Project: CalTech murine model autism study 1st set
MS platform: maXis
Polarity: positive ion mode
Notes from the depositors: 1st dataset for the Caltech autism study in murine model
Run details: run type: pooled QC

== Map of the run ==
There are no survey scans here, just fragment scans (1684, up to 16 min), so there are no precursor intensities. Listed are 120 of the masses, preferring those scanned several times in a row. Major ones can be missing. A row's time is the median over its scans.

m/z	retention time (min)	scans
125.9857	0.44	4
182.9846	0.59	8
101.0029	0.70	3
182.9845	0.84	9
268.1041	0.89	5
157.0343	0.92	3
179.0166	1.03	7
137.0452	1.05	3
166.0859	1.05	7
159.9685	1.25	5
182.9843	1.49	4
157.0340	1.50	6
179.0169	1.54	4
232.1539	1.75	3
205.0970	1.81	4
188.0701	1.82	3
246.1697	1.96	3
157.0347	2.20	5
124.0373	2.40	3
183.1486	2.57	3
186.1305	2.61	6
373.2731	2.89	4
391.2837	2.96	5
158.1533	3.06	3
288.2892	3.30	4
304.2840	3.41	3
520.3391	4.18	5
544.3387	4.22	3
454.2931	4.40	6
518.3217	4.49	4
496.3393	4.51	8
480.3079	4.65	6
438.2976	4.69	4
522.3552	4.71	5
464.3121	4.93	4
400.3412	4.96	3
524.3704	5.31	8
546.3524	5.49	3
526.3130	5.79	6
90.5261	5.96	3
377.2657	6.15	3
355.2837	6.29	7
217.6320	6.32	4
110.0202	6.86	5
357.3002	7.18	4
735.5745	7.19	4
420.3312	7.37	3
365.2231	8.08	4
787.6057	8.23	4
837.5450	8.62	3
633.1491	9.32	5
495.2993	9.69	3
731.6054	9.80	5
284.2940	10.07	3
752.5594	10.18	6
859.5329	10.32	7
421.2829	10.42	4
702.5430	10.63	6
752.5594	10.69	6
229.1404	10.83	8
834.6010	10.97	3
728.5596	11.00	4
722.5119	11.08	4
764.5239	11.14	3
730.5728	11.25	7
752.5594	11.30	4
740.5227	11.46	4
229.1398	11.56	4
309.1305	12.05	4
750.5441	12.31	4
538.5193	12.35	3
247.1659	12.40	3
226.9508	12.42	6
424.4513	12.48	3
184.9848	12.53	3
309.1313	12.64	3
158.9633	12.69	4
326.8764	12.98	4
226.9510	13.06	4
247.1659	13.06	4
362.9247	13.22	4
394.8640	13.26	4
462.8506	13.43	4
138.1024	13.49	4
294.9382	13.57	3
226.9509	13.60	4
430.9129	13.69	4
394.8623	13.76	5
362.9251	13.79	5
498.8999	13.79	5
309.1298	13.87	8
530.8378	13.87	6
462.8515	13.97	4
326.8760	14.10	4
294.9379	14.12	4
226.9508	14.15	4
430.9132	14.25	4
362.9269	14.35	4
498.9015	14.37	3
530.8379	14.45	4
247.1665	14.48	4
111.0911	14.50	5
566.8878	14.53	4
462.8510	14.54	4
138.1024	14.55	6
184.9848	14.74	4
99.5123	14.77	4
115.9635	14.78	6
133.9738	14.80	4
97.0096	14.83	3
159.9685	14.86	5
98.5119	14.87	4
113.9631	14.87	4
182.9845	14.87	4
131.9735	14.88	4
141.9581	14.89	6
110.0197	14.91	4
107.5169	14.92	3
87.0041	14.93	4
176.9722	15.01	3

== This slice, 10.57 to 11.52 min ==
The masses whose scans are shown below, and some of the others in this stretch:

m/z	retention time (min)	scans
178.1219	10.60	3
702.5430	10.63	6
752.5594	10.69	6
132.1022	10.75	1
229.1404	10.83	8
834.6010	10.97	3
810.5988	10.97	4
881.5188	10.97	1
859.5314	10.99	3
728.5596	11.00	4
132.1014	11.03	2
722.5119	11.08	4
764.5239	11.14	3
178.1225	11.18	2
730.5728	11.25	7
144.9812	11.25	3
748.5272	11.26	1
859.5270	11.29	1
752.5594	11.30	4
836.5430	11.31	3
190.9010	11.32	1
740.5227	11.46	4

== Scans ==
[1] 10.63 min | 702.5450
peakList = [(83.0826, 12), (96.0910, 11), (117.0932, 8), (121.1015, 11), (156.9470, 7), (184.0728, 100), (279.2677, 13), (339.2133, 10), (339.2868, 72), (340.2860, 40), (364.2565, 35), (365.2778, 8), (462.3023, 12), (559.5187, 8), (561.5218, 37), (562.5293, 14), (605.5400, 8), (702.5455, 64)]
Tentative composition C39H77NO7P+. Class: Glycerophospholipids.
Annotated peaks: 702.5455 precursor; 562.5293 C33H73NO3P+; 561.5218 C37H69O3+; 559.5187 C34H72O3P+; 365.2778 C19H42O4P+; 339.2868 C21H39O3+; 279.2677 C19H35O+; 184.0728 C5H15NO4P+; 121.1015 C9H13+

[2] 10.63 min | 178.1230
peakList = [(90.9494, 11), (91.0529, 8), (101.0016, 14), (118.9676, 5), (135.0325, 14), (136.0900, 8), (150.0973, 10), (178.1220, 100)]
Ion formula C11H16NO+; adduct and structure open. A better scan would help confirm this.

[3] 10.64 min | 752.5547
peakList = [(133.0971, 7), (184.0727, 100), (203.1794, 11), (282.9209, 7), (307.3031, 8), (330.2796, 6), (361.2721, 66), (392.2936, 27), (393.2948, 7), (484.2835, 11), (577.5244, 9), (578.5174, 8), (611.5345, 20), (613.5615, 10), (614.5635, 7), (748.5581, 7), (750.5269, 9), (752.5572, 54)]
Tentative composition C43H79NO7P+.
Annotated peaks: 752.5572 precursor; 611.5345 C41H71O3+; 484.2835 C25H43NO6P+; 361.2721 C23H37O3+; 330.2796 C22H36NO+; 203.1794 C15H23+; 184.0727 C5H15NO4P+

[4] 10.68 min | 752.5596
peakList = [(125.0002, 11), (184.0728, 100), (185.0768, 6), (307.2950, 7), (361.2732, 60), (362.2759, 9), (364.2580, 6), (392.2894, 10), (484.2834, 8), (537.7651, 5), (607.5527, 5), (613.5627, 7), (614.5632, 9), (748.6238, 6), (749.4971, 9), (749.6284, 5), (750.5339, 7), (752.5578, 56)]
Tentative composition C43H79NO7P+.
Annotated peaks: 752.5578 precursor; 484.2834 C25H43NO6P+; 392.2894 C20H43NO4P+; 364.2580 C18H39NO4P+; 361.2732 C23H37O3+; 184.0728 C5H15NO4P+; 125.0002 C2H6O4P+

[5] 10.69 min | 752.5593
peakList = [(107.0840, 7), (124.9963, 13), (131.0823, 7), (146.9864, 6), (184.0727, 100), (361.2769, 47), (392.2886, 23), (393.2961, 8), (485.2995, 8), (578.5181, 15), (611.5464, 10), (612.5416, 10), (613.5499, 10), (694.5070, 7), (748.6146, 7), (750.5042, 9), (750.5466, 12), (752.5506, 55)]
Tentative composition C43H79NO7P+.
Annotated peaks: 752.5506 precursor; 613.5499 C41H73O3+; 612.5416 C37H75NO3P+; 485.2995 C26H46O6P+; 393.2961 C24H41O4+; 392.2886 C20H43NO4P+; 361.2769 C26H35N+•; 184.0727 C5H15NO4P+; 107.0840 C8H11+

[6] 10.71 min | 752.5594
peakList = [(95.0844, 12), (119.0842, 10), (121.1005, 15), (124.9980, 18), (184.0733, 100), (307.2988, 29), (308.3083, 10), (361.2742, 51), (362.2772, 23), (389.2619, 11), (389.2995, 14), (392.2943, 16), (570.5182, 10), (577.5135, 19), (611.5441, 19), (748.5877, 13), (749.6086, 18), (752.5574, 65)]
Tentative composition C43H79NO7P+.
Annotated peaks: 752.5574 precursor; 577.5135 C37H69O4+; 392.2943 C27H38NO+; 361.2742 C23H37O3+; 307.2988 C21H39O+; 184.0733 C5H15NO4P+; 121.1005 C9H13+; 119.0842 C9H11+; 95.0844 C7H11+

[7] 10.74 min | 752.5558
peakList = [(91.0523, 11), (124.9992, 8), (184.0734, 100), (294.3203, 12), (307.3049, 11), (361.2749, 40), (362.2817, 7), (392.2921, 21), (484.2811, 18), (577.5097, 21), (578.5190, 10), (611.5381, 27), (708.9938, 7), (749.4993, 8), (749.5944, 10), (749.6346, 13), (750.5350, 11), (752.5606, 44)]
Tentative composition C43H79NO7P+.
Annotated peaks: 752.5606 precursor; 611.5381 C41H71O3+; 484.2811 C25H43NO6P+; 184.0734 C5H15NO4P+; 124.9992 C2H6O4P+

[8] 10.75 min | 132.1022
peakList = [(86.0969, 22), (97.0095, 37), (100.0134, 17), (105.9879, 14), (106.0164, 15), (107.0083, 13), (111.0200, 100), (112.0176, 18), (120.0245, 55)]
Ion formula C6H14NO2+; adduct and structure open. Some main peaks are unassigned, so the spectrum may be mixed.

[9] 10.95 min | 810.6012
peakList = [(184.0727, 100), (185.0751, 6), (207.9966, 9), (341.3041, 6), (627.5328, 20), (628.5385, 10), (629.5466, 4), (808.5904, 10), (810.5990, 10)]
C46H85NO8P+; most likely C46H84NO8P as [M+H]+. No structure assigned. Class: Glycerophospholipids.
Annotated peaks: 810.5990 precursor; 629.5466 C41H73O4+; 627.5328 C41H71O4+; 341.3041 C21H41O3+; 184.0727 C5H15NO4P+

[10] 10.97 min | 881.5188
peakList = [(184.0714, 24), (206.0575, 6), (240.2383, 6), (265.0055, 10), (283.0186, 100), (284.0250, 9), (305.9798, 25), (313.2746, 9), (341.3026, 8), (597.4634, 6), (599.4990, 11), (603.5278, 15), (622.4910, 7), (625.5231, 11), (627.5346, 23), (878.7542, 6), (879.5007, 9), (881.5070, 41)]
Tentatively the lipid PI 36:4 (C45H79O13P, [M+Na]+). This ion alone may not settle the call.
Annotated peaks: 881.5070 precursor; 341.3026 C21H41O3+; 313.2746 C19H37O3+

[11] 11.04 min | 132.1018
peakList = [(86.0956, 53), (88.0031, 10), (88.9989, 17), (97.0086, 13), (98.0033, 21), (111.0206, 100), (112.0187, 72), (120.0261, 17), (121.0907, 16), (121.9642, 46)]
Ion formula C6H14NO2+; adduct and structure open. Some main peaks are unassigned, so the spectrum may be mixed.

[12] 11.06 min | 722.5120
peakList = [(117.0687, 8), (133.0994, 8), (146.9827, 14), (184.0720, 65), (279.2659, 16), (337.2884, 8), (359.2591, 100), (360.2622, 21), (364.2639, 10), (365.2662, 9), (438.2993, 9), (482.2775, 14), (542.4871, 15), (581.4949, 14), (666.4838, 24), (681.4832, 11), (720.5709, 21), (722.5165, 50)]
Precursor loses C2H8NO4P to 581.4949. No confident formula. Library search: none.

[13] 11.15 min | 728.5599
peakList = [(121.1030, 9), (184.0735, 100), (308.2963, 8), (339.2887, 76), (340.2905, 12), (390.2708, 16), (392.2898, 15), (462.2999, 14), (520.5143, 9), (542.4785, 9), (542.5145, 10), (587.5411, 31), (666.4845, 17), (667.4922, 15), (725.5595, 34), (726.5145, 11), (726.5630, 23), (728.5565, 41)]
Tentative composition C41H79NO7P+.
Annotated peaks: 728.5565 precursor; 667.4922 C38H70NO6P+•; 666.4845 C38H69NO6P+; 587.5411 C39H71O3+; 542.5145 C33H68NO4+; 392.2898 C20H43NO4P+; 339.2887 C21H39O3+; 184.0735 C5H15NO4P+

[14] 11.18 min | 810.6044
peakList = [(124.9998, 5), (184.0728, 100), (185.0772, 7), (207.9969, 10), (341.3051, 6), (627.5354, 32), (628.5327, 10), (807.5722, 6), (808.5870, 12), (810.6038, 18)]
C46H85NO8P+; most likely C46H84NO8P as [M+H]+. No structure assigned.
Annotated peaks: 810.6038 precursor; 341.3051 C21H41O3+; 184.0728 C5H15NO4P+; 124.9998 C2H6O4P+

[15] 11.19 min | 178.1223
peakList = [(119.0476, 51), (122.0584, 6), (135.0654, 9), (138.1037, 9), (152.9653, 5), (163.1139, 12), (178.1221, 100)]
C11H16NO+; most likely C11H15NO as [M+H]+. No structure assigned.
Annotated peaks: 178.1221 precursor; 122.0584 C7H8NO+ (loss of C4H8); 119.0476 C8H7O+ (loss of C3H9N)

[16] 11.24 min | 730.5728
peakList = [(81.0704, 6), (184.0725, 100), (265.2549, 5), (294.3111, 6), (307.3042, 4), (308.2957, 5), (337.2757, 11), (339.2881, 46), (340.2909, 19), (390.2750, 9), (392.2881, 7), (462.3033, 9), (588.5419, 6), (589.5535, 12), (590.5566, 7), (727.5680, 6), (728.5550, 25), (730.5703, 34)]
Ion formula C41H81NO7P+; adduct and structure open.
Annotated peaks: 730.5703 precursor; 589.5535 C39H73O3+; 588.5419 C35H75NO3P+; 392.2881 C20H43NO4P+; 339.2881 C21H39O3+; 337.2757 C24H35N+•; 308.2957 C20H38NO+; 184.0725 C5H15NO4P+; 81.0704 C6H9+

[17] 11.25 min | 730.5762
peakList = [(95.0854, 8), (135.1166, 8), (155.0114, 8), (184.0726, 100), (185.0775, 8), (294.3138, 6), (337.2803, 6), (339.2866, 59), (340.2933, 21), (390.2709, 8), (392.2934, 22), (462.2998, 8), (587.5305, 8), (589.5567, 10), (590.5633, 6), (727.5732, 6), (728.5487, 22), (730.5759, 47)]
Ion formula C41H81NO7P+; adduct and structure open.
Annotated peaks: 730.5759 precursor; 590.5633 C35H77NO3P+; 589.5567 C39H73O3+; 339.2866 C21H39O3+; 294.3138 C20H40N+; 184.0726 C5H15NO4P+; 135.1166 C10H15+; 95.0854 C7H11+

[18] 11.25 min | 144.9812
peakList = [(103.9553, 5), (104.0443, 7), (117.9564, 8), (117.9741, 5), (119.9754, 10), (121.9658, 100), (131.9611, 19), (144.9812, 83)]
Likely inorganic or metal-containing ion.

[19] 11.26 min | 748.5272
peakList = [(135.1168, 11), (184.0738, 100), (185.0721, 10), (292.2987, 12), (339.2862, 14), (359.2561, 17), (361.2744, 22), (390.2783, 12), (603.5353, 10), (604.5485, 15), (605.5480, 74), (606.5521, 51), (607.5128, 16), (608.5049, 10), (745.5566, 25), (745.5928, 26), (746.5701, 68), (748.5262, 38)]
Tentative composition C43H75NO7P+.
Annotated peaks: 748.5262 precursor; 605.5480 C39H73O4+; 359.2561 C23H35O3+; 339.2862 C21H39O3+; 292.2987 C20H38N+; 135.1168 C10H15+

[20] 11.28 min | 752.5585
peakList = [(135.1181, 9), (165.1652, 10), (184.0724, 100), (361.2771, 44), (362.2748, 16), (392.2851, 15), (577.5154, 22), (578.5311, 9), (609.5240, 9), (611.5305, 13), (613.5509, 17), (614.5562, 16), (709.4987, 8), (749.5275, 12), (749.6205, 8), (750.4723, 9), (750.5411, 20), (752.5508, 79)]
Ion formula C41H80NNaO7P+; adduct and structure open. This ion alone may not settle the call.
Annotated peaks: 752.5508 precursor; 613.5509 C39H74NaO3+; 578.5311 C40H68NO+; 361.2771 C26H35N+•

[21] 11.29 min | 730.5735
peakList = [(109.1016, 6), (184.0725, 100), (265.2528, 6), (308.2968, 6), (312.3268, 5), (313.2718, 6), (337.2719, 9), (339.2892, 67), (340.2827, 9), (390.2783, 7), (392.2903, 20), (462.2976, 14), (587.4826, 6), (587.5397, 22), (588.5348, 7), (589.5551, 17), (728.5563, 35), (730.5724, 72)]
Ion formula C41H81NO7P+; adduct and structure open. Class: Glycerophospholipids.
Annotated peaks: 730.5724 precursor; 589.5551 C39H73O3+; 588.5348 C38H70NO3+; 587.5397 C39H71O3+; 462.2976 C23H45NO6P+; 392.2903 C20H43NO4P+; 340.2827 C20H38NO3+; 339.2892 C21H39O3+; 337.2719 C21H37O3+; 313.2718 C19H37O3+; 312.3268 C20H42NO+; 265.2528 C18H33O+; 184.0725 C5H15NO4P+; 109.1016 C8H13+

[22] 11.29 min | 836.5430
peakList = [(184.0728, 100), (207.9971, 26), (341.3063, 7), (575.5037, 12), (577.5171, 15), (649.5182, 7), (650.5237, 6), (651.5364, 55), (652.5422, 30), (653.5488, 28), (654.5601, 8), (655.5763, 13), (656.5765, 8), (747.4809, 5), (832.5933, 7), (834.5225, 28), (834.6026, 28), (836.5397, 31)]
Lipid: PS 40:6 (C46H78NO10P, [M+H]+).
Annotated peaks: 836.5397 precursor; 653.5488 C43H73O4+; 652.5422 C39H75NO4P+; 650.5237 C39H73NO4P+; 577.5171 C37H69O4+

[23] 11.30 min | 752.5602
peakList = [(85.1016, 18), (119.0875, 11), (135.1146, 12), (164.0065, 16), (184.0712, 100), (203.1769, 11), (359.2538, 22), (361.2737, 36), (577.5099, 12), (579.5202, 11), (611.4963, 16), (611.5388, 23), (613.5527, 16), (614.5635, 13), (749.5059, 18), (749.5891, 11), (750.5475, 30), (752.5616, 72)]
Formula only (level 4): ion C43H79NO7P+; adduct uncertain.
Annotated peaks: 752.5616 precursor; 613.5527 C41H73O3+; 611.5388 C41H71O3+; 361.2737 C23H37O3+; 184.0712 C5H15NO4P+; 85.1016 C6H13+

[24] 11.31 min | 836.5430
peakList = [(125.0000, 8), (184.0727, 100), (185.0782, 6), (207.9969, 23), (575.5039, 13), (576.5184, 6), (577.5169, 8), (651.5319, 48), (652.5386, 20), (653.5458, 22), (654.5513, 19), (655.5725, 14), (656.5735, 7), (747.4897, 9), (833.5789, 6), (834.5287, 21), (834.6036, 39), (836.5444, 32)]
C46H79NO10P+; most likely C46H78NO10P as [M+H]+. No structure assigned. Class: Glycerophospholipids.
Annotated peaks: 836.5444 precursor; 747.4897 C43H72O8P+ (loss of C3H7NO2); 653.5458 C43H73O4+; 652.5386 C39H75NO4P+; 577.5169 C37H69O4+; 576.5184 C33H70NO6+; 184.0727 C5H15NO4P+; 125.0000 C2H6O4P+

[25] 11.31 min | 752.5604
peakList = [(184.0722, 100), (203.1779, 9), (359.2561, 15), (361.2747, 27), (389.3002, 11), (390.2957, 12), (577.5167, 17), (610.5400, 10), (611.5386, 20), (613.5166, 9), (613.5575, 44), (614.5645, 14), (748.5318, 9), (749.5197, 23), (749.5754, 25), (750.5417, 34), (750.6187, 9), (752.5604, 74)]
Level 4: C43H79NO7P+.
Annotated peaks: 752.5604 precursor; 613.5575 C41H73O3+; 613.5166 C40H69O4+; 611.5386 C41H71O3+; 577.5167 C37H69O4+; 359.2561 C23H35O3+; 203.1779 C15H23+; 184.0722 C5H15NO4P+

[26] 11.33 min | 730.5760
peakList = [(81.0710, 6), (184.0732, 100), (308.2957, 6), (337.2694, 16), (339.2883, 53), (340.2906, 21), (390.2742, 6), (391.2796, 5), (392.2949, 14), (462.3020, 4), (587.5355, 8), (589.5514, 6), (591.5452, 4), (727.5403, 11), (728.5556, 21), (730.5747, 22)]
Ion formula C41H81NO7P+; adduct and structure open.
Annotated peaks: 730.5747 precursor; 591.5452 C35H76O4P+; 589.5514 C39H73O3+; 587.5355 C39H71O3+; 392.2949 C27H38NO+; 390.2742 C20H41NO4P+; 339.2883 C21H39O3+; 308.2957 C20H38NO+; 184.0732 C5H15NO4P+

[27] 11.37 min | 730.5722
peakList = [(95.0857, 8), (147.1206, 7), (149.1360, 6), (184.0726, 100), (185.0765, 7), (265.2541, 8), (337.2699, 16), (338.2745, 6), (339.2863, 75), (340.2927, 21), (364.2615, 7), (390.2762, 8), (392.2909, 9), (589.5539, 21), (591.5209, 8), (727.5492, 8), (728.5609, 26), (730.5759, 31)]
Ion formula C41H81NO7P+; adduct and structure open.
Annotated peaks: 730.5759 precursor; 589.5539 C39H73O3+; 339.2863 C21H39O3+; 184.0726 C5H15NO4P+; 95.0857 C7H11+

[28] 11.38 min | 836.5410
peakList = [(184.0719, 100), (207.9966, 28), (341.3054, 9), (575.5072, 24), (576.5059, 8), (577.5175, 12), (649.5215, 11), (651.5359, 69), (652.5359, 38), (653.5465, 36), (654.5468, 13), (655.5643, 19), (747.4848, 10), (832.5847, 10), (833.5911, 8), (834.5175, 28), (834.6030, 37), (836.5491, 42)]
C46H79NO10P+; most likely C46H78NO10P as [M+H]+. No structure assigned. Class: Glycerophospholipids.
Annotated peaks: 836.5491 precursor; 655.5643 C43H75O4+; 653.5465 C43H73O4+; 577.5175 C37H69O4+; 576.5059 C33H71NO4P+; 341.3054 C21H41O3+; 184.0719 C5H15NO4P+

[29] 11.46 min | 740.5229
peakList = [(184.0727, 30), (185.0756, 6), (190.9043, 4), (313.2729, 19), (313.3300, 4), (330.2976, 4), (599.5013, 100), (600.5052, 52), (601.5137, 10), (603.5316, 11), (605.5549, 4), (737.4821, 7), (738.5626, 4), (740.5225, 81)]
Ion formula C41H75NO8P+; adduct and structure open.
Annotated peaks: 740.5225 precursor; 603.5316 C39H71O4+; 601.5137 C39H69O4+; 600.5052 C35H71NO4P+; 599.5013 C39H67O4+; 330.2976 C19H40NO3+; 313.2729 C19H37O3+; 184.0727 C5H15NO4P+

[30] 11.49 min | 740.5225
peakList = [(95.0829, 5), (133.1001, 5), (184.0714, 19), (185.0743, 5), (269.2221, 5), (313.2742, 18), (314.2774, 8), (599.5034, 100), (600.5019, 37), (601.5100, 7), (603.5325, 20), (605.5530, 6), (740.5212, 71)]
Ion formula C41H75NO8P+; adduct and structure open.
Annotated peaks: 740.5212 precursor; 603.5325 C39H71O4+; 599.5034 C39H67O4+; 313.2742 C19H37O3+; 184.0714 C5H15NO4P+; 133.1001 C10H13+

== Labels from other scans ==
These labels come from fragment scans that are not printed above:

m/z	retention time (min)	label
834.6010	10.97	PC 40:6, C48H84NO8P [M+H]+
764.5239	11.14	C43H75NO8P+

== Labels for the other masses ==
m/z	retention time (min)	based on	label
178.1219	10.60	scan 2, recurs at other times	probably C11H16NO+ (perhaps background, or a peak's tail)
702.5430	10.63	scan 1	tentatively C39H77NO7P+
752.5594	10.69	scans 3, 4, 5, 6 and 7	tentatively C43H79NO7P+
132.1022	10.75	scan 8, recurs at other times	probably C6H14NO2+ (the spectrum may be mixed) (perhaps background, or a peak's tail)
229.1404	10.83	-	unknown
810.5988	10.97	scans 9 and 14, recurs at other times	probably C46H84NO8P [M+H]+ (perhaps background, or a peak's tail)
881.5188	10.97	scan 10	tentatively PI 36:4, C45H79O13P [M+Na]+
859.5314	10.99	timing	probably [M+H]+ of the molecule that gives 881.5188 (tentatively PI 36:4)
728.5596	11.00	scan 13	tentatively C41H79NO7P+
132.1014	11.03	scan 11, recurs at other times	probably C6H14NO2+ (the spectrum may be mixed) (perhaps background, or a peak's tail)
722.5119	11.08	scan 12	unknown
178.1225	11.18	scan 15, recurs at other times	probably C11H15NO [M+H]+ (perhaps background, or a peak's tail)
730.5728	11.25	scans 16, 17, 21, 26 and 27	C41H81NO7P+
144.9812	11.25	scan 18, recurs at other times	probably an inorganic or metal-containing ion (perhaps background, or a peak's tail)
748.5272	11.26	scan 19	tentatively C43H75NO7P+
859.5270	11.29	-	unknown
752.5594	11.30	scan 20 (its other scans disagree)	probably C41H80NNaO7P+
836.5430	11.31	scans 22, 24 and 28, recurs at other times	PS 40:6, C46H78NO10P [M+H]+ (perhaps background, or a peak's tail)
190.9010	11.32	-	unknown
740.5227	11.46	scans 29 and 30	C41H75NO8P+

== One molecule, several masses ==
- At 10.97 min, 2 masses probably come from one molecule, tentatively PI 36:4 (C45H79O13P): 881.5188 [M+Na]+ and 859.5314 [M+H]+.